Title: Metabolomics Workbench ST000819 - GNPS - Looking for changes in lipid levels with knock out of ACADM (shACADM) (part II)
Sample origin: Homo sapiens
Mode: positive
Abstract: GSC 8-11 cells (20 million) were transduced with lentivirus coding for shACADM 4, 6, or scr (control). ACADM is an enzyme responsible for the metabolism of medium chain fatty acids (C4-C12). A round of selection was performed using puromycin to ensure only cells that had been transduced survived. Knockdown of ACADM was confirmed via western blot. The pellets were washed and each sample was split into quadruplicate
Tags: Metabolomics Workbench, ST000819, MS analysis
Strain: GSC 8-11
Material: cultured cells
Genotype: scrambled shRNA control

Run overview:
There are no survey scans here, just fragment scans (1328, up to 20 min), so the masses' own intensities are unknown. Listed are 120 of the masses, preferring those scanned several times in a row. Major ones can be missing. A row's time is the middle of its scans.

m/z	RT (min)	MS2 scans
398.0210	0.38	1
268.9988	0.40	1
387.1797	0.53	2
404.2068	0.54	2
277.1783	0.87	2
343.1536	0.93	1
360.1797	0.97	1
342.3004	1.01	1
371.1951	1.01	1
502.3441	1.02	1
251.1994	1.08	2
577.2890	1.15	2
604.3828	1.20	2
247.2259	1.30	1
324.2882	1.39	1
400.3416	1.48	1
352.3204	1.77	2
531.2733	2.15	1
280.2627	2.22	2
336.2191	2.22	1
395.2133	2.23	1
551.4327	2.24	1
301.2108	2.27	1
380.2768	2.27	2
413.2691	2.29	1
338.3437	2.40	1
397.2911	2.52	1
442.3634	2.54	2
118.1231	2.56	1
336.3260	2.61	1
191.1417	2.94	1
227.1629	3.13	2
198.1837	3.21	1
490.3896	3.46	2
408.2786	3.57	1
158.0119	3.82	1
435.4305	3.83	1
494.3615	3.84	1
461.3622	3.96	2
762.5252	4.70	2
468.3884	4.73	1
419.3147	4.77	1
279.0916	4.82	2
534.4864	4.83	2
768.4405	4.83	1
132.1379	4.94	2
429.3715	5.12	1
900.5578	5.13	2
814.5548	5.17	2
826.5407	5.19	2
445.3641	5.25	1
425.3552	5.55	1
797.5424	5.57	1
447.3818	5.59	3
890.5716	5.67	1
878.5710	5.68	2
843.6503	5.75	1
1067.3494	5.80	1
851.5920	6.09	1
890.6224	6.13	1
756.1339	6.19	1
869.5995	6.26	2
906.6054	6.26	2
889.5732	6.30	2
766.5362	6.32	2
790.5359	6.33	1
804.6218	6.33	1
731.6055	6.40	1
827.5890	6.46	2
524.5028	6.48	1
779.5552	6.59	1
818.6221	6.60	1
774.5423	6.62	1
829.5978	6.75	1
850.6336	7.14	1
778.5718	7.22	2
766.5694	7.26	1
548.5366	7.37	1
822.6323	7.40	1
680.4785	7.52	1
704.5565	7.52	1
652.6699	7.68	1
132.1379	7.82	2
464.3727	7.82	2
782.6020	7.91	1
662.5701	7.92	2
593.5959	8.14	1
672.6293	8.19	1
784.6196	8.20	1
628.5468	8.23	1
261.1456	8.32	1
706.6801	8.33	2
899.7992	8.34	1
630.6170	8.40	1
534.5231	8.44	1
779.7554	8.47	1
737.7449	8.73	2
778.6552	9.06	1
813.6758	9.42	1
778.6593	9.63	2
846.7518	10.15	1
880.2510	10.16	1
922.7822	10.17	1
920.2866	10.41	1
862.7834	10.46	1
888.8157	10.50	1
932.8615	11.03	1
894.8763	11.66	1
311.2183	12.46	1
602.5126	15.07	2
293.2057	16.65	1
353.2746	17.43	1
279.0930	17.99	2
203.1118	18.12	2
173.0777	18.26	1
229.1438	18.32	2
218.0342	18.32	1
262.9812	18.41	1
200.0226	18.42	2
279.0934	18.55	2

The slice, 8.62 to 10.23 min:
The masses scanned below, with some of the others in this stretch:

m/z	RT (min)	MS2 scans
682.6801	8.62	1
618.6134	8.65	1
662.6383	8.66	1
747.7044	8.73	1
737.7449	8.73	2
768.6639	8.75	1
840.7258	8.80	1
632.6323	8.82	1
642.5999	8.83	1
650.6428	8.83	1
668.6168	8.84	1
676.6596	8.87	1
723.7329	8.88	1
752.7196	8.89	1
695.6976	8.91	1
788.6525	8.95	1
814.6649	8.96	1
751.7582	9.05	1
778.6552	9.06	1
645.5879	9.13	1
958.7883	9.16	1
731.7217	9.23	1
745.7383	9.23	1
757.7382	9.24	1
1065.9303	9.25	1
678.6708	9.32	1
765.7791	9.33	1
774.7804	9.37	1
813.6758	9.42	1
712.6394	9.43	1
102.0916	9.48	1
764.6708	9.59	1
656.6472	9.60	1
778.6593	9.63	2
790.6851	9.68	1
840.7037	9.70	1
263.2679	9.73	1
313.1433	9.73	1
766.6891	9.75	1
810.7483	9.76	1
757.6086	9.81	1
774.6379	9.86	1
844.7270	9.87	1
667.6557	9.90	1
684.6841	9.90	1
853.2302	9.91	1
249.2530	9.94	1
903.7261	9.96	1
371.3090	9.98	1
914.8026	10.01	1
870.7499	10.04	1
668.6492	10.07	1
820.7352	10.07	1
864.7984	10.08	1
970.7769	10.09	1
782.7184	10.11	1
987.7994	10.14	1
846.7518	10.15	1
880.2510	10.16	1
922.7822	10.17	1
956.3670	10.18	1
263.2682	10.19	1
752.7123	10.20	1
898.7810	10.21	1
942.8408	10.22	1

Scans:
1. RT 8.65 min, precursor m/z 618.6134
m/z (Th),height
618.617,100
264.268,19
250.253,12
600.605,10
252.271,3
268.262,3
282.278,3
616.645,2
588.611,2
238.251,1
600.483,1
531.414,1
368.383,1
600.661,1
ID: Ion formula C41H80NO2+; adduct and structure open. Likely class: Sphingolipids.
Annotated peaks: 250.253 = C17H32N+; 264.268 = C18H34N+; 268.262 = C17H34NO+; 282.278 = C18H36NO+; 588.611 = C40H78NO+ loss of CH2O; 600.605 = C41H78NO+ loss of H2O; 618.617 = C41H80NO2+ (precursor)

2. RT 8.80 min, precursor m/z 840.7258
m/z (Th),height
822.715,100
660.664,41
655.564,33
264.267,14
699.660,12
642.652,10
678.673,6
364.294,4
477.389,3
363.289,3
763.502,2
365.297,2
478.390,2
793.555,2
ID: Likely formula C50H97NO8 ([M+H]+, ion C50H98NO8+). Likely class: Sphingolipids.
Annotated peaks: 264.267 = C18H34N+; 642.652 = C44H84NO+; 660.664 = C44H86NO2+; 678.673 = C44H88NO3+; 699.660 = C47H87O3+; 822.715 = C50H96NO7+ loss of H2O

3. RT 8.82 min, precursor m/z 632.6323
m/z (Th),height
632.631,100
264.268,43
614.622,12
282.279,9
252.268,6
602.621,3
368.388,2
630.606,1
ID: Ion formula C42H82NO2+; adduct and structure open. Likely class: Sphingolipids.
Annotated peaks: 252.268 = C17H34N+; 264.268 = C18H34N+; 282.279 = C18H36NO+; 368.388 = C24H50NO+; 602.621 = C41H80NO+ loss of CH2O; 614.622 = C42H80NO+ loss of H2O; 632.631 = C42H82NO2+ (precursor)

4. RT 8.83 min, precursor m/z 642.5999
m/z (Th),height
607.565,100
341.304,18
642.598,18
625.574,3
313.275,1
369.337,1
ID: Best ion formula, uncertain: C39H80NO5+.
Annotated peaks: 341.304 = C21H41O3+; 607.565 = C39H75O4+ loss of H2O + NH3; 642.598 = C39H80NO5+ (precursor)

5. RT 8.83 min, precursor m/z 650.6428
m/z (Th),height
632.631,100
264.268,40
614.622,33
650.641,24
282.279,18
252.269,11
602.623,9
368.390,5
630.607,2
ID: Level 3: Cer 18:1;O2/24:0 | C42H83NO3 | [M+H]+. Double-bond positions are not determined.
Annotated peaks: 252.269 = C17H34N+; 264.268 = C18H34N+; 282.279 = C18H36NO+; 368.390 = C24H50NO+; 602.623 = C41H80NO+ loss of CH4O2; 614.622 = C42H80NO+ loss of 2 H2O; 632.631 = C42H82NO2+ loss of H2O; 650.641 = C42H84NO3+ (precursor)

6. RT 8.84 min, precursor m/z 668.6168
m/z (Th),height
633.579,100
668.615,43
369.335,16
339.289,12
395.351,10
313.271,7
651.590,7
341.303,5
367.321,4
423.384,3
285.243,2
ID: Likely formula C41H78O5 ([M+NH4]+, ion C41H82NO5+). Likely class: Glycerolipids.
Annotated peaks: 313.271 = C19H37O3+; 339.289 = C21H39O3+; 341.303 = C21H41O3+; 367.321 = C23H43O3+; 369.335 = C23H45O3+; 395.351 = C25H47O3+; 633.579 = C41H77O4+ loss of H2O + NH3; 651.590 = C41H79O5+ loss of NH3; 668.615 = C41H82NO5+ (precursor)

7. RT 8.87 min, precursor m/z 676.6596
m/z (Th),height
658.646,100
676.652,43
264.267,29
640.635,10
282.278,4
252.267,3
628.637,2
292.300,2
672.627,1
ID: Tentatively the lipid Cer 44:2;O2 (C44H85NO3, [M+H]+).
Annotated peaks: 264.267 = C18H34N+; 282.278 = C18H36NO+; 640.635 = C44H82NO+ loss of 2 H2O; 658.646 = C44H84NO2+ loss of H2O; 676.652 = C44H86NO3+ (precursor)

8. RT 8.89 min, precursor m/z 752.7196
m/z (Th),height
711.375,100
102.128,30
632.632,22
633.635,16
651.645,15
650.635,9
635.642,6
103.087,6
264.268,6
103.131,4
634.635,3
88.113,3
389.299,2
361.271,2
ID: Small ions: 103.087 C4H11N2O+, 102.128 C6H16N+. No formula scored well. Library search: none.

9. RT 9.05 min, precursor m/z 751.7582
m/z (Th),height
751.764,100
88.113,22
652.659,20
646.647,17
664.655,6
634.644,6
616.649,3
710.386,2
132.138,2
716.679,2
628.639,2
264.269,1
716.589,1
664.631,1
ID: Small ions: 132.138 C7H18NO+, 88.113 C5H14N+. Formula candidates: C48H99N2O3+, score 0.08. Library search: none.

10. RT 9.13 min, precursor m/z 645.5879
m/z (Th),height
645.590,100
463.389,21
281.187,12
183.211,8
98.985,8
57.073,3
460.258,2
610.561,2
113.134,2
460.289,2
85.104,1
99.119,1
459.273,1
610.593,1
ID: Likely formula C39H81O4P ([M+H]+, ion C39H82O4P+). Likely class: Organic phosphoric acids and derivatives. A better scan would help confirm this.
Annotated peaks: 98.985 = H4O4P+; 183.211 = C13H27+; 281.187 = C13H30O4P+; 463.389 = C26H56O4P+; 645.590 = C39H82O4P+ (precursor)
Structure candidates for C39H81O4P [M+H]+, most likely first: 10% tritridecyl phosphate, CCCCCCCCCCCCCOP(=O)(OCCCCCCCCCCCCC)OCCCCCCCCCCCCC; 9% tris(11-methyldodecyl) phosphate, CC(C)CCCCCCCCCCOP(=O)(OCCCCCCCCCCC(C)C)OCCCCCCCCCCC(C)C; 9% tris(10,10-dimethylundecyl) phosphate, CC(C)(C)CCCCCCCCCOP(=O)(OCCCCCCCCCC(C)(C)C)OCCCCCCCCCC(C)(C)C; 3% tris(2,3,3-trimethyldecan-2-yl) phosphate, CCCCCCCC(C)(C)C(C)(C)OP(=O)(OC(C)(C)C(C)(C)CCCCCCC)OC(C)(C)C(C)(C)CCCCCCC; 69% something else

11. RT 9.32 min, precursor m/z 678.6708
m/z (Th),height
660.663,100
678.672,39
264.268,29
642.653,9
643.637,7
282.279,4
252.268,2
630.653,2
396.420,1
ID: Ion formula C44H88NO3+; adduct and structure open. Likely class: Sphingolipids.
Annotated peaks: 264.268 = C18H34N+; 282.279 = C18H36NO+; 642.653 = C44H84NO+ loss of 2 H2O; 643.637 = C44H83O2+ loss of H2O + NH3; 660.663 = C44H86NO2+ loss of H2O; 678.672 = C44H88NO3+ (precursor)

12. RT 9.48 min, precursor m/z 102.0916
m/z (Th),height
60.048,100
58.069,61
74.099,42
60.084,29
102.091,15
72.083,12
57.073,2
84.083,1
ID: Best ion formula, uncertain: C5H12NO+.

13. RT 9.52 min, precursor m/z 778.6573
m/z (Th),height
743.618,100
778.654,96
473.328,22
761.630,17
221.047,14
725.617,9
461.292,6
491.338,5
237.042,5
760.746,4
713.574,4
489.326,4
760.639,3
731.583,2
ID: Precursor loses NH3 to 761.630, H2O + NH3 to 743.618. No formula scored well. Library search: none.

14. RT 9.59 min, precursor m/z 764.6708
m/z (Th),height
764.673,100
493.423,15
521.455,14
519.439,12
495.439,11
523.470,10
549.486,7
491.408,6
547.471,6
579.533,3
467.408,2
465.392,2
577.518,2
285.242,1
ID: triacylglycerol; TG 44:2; C47H86O6; [M+NH4]+.
Annotated peaks: 285.242 = C17H33O3+; 465.392 = C29H53O4+; 467.408 = C29H55O4+; 491.408 = C31H55O4+; 493.423 = C31H57O4+; 495.439 = C31H59O4+; 519.439 = C33H59O4+; 521.455 = C33H61O4+; 523.470 = C33H63O4+; 547.471 = C35H63O4+; 549.486 = C35H65O4+; 577.518 = C37H69O4+; 579.533 = C37H71O4+; 764.673 = C47H90NO6+ (precursor)

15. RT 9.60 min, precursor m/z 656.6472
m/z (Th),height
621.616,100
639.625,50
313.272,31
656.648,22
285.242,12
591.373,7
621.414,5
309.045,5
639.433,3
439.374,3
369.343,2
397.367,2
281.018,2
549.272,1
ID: Best ion formula, uncertain: C41H86NO4+.
Annotated peaks: 285.242 = C17H33O3+; 313.272 = C19H37O3+; 621.616 = C41H81O3+ loss of H2O + NH3; 639.625 = C41H83O4+ loss of NH3; 656.648 = C41H86NO4+ (precursor)

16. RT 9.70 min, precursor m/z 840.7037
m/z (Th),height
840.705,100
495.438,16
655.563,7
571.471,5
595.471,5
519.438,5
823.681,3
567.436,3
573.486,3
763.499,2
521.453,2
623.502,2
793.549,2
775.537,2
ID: [M+NH4]+ of TG 50:6, C53H90O6 (rule-based lipid annotation).
Annotated peaks: 495.438 = C31H59O4+; 519.438 = C33H59O4+; 521.453 = C33H61O4+; 567.436 = C37H59O4+; 571.471 = C37H63O4+; 573.486 = C37H65O4+; 595.471 = C39H63O4+; 623.502 = C41H67O4+; 655.563 = C43H75O4+; 823.681 = C53H91O6+ loss of NH3; 840.705 = C53H94NO6+ (precursor)

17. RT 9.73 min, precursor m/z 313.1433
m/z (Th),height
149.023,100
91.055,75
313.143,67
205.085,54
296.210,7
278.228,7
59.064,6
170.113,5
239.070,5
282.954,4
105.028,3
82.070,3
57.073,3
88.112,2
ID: [M+H]+ of C19H20O4; probably Benzyl butyl phthalate, CCCCOC(=O)c1ccccc1C(=O)OCc1ccccc1 or a near isomer. Likely class: Benzene and substituted derivatives.
Annotated peaks: 91.055 = C7H7+; 149.023 = C8H5O3+; 205.085 = C12H13O3+; 239.070 = C15H11O3+ loss of C4H10O; 313.143 = C19H21O4+ (precursor)
Structure candidates for C19H20O4 [M+H]+, most likely first: 44% Benzyl butyl phthalate, CCCCOC(=O)c1ccccc1C(=O)OCc1ccccc1; 56% something else

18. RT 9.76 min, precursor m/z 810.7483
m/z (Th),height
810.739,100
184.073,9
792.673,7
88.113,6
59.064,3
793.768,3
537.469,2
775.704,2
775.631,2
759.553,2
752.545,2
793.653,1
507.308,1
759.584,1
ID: Small ions: 88.113 C5H14N+. No formula scored well. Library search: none.

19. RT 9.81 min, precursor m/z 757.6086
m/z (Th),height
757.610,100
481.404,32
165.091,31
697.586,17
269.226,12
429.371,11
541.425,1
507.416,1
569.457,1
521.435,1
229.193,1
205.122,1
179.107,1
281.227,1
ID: Precursor loses C2H4O2 to 697.586. Formula candidates: C51H81O4+, score 0.16. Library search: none.

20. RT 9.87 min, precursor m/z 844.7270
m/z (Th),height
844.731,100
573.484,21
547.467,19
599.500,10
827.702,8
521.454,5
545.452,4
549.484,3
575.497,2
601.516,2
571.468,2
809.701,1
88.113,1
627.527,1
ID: Best ion formula, uncertain: C53H96NO6+. What was isolated is the M+2 isotope of that ion.

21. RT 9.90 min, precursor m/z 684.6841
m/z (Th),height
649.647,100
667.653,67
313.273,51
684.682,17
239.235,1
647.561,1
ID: Likely formula C43H86O4 ([M+NH4]+, ion C43H90NO4+). Likely class: Glycerolipids.
Annotated peaks: 313.273 = C19H37O3+; 649.647 = C43H85O3+ loss of H2O + NH3; 684.682 = C43H90NO4+ (precursor)

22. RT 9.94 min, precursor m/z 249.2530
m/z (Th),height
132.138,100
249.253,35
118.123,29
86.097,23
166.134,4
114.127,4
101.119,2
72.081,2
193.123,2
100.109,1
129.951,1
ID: Small ions: 132.138 C7H18NO+, 118.123 C6H16NO+. No formula scored well. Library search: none.

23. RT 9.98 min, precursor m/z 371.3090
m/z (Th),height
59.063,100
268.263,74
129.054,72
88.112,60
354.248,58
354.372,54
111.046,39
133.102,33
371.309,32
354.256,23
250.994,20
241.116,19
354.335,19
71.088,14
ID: Small ions: 133.102 C10H13+, 88.112 C5H14N+. No formula scored well. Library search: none.

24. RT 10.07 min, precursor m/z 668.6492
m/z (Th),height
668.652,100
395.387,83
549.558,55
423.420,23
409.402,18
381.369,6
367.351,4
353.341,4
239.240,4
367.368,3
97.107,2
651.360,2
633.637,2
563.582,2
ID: Formula candidates: C42H86NO4+, score 0.30. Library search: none.

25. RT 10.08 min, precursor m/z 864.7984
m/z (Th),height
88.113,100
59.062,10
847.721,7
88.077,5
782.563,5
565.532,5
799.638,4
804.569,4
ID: Ion formula C54H106NO6+; adduct and structure open. A better scan would help confirm this.

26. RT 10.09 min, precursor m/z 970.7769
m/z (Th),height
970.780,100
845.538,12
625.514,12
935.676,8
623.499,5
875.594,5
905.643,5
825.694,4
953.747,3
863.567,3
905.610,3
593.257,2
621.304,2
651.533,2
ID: Ion formula C63H104NO6+; adduct and structure open.

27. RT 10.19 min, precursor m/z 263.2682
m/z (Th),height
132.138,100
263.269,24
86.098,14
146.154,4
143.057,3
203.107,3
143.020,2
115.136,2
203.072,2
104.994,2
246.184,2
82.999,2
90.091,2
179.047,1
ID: The ion at 132.138 would be the monomer if this is a proton-bound dimer. Small ions: 132.138 C7H18NO+. No formula scored well. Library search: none.

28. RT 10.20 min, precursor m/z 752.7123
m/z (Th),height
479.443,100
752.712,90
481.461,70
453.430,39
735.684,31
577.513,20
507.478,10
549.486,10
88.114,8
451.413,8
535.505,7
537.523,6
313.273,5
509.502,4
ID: Ion formula C47H94NO5+; adduct and structure open. Likely class: Glycerolipids.
Annotated peaks: 313.273 = C19H37O3+; 451.413 = C29H55O3+; 453.430 = C29H57O3+; 479.443 = C31H59O3+; 481.461 = C31H61O3+; 507.478 = C33H63O3+; 535.505 = C35H67O3+; 537.523 = C35H69O3+; 735.684 = C47H91O5+ loss of NH3; 752.712 = C47H94NO5+ (precursor)

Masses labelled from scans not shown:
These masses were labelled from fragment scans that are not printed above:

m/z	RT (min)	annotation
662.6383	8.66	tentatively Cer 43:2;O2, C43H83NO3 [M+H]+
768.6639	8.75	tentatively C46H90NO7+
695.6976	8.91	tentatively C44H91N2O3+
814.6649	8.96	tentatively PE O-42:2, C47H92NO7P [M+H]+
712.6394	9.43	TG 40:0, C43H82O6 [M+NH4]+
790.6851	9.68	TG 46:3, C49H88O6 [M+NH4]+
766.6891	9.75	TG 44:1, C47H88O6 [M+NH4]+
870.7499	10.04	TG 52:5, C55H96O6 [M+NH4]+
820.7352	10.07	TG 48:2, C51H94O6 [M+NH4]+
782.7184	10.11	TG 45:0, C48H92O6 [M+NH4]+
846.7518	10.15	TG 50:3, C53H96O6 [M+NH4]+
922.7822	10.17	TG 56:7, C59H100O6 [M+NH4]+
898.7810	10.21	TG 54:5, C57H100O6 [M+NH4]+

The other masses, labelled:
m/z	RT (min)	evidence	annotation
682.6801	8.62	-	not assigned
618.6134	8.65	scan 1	C41H80NO2+
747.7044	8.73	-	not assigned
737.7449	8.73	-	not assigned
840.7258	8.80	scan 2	probably C50H97NO8 [M+H]+
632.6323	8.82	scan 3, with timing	probably [M+H-H2O]+ of the molecule that gives 650.6428 (Cer 18:1;O2/24:0)
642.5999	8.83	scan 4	tentatively C39H80NO5+
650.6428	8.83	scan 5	Cer 18:1;O2/24:0, C42H83NO3 [M+H]+
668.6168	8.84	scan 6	probably C41H78O5 [M+NH4]+
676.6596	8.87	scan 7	tentatively Cer 44:2;O2, C44H85NO3 [M+H]+
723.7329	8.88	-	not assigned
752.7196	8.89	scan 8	not assigned
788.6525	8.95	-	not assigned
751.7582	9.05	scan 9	not assigned
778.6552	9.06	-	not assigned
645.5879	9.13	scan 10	probably C39H81O4P [M+H]+
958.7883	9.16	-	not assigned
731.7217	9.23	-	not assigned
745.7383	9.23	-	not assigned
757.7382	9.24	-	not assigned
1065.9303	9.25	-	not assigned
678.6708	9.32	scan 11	C44H88NO3+
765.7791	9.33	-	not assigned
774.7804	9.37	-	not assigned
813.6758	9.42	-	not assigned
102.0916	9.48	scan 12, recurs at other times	tentatively C5H12NO+ (perhaps background, or a peak's tail)
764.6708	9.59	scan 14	TG 44:2, C47H86O6 [M+NH4]+
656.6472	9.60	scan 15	tentatively C41H86NO4+
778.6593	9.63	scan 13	not assigned
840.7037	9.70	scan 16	TG 50:6, C53H90O6 [M+NH4]+
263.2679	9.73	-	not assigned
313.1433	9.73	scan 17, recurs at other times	likely Benzyl butyl phthalate or an isomer, C19H20O4 [M+H]+, usually a lab contaminant (perhaps background, or a peak's tail)
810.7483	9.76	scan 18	not assigned
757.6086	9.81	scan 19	not assigned
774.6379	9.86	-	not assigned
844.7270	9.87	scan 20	perhaps an isotope peak of C53H96NO6+
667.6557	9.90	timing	probably [M+H]+ of the molecule that gives 684.6841 (C43H86O4)
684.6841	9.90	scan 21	probably C43H86O4 [M+NH4]+
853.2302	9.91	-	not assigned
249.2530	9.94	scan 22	not assigned
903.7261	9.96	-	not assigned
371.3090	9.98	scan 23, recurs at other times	not assigned (perhaps background, or a peak's tail)
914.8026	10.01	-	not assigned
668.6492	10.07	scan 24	not assigned
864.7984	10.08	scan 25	probably C54H106NO6+
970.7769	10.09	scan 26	probably C63H104NO6+
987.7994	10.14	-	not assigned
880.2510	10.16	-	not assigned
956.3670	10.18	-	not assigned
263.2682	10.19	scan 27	not assigned
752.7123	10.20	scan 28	C47H94NO5+
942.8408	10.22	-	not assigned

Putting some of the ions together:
- At 8.83 min, 2 masses probably come from one molecule, Cer 18:1;O2/24:0 (C42H83NO3): 650.6428 [M+H]+ and 632.6323 [M+H-H2O]+.
- At 9.90 min, 2 masses probably come from one molecule, C43H86O4: 684.6841 [M+NH4]+ and 667.6557 [M+H]+.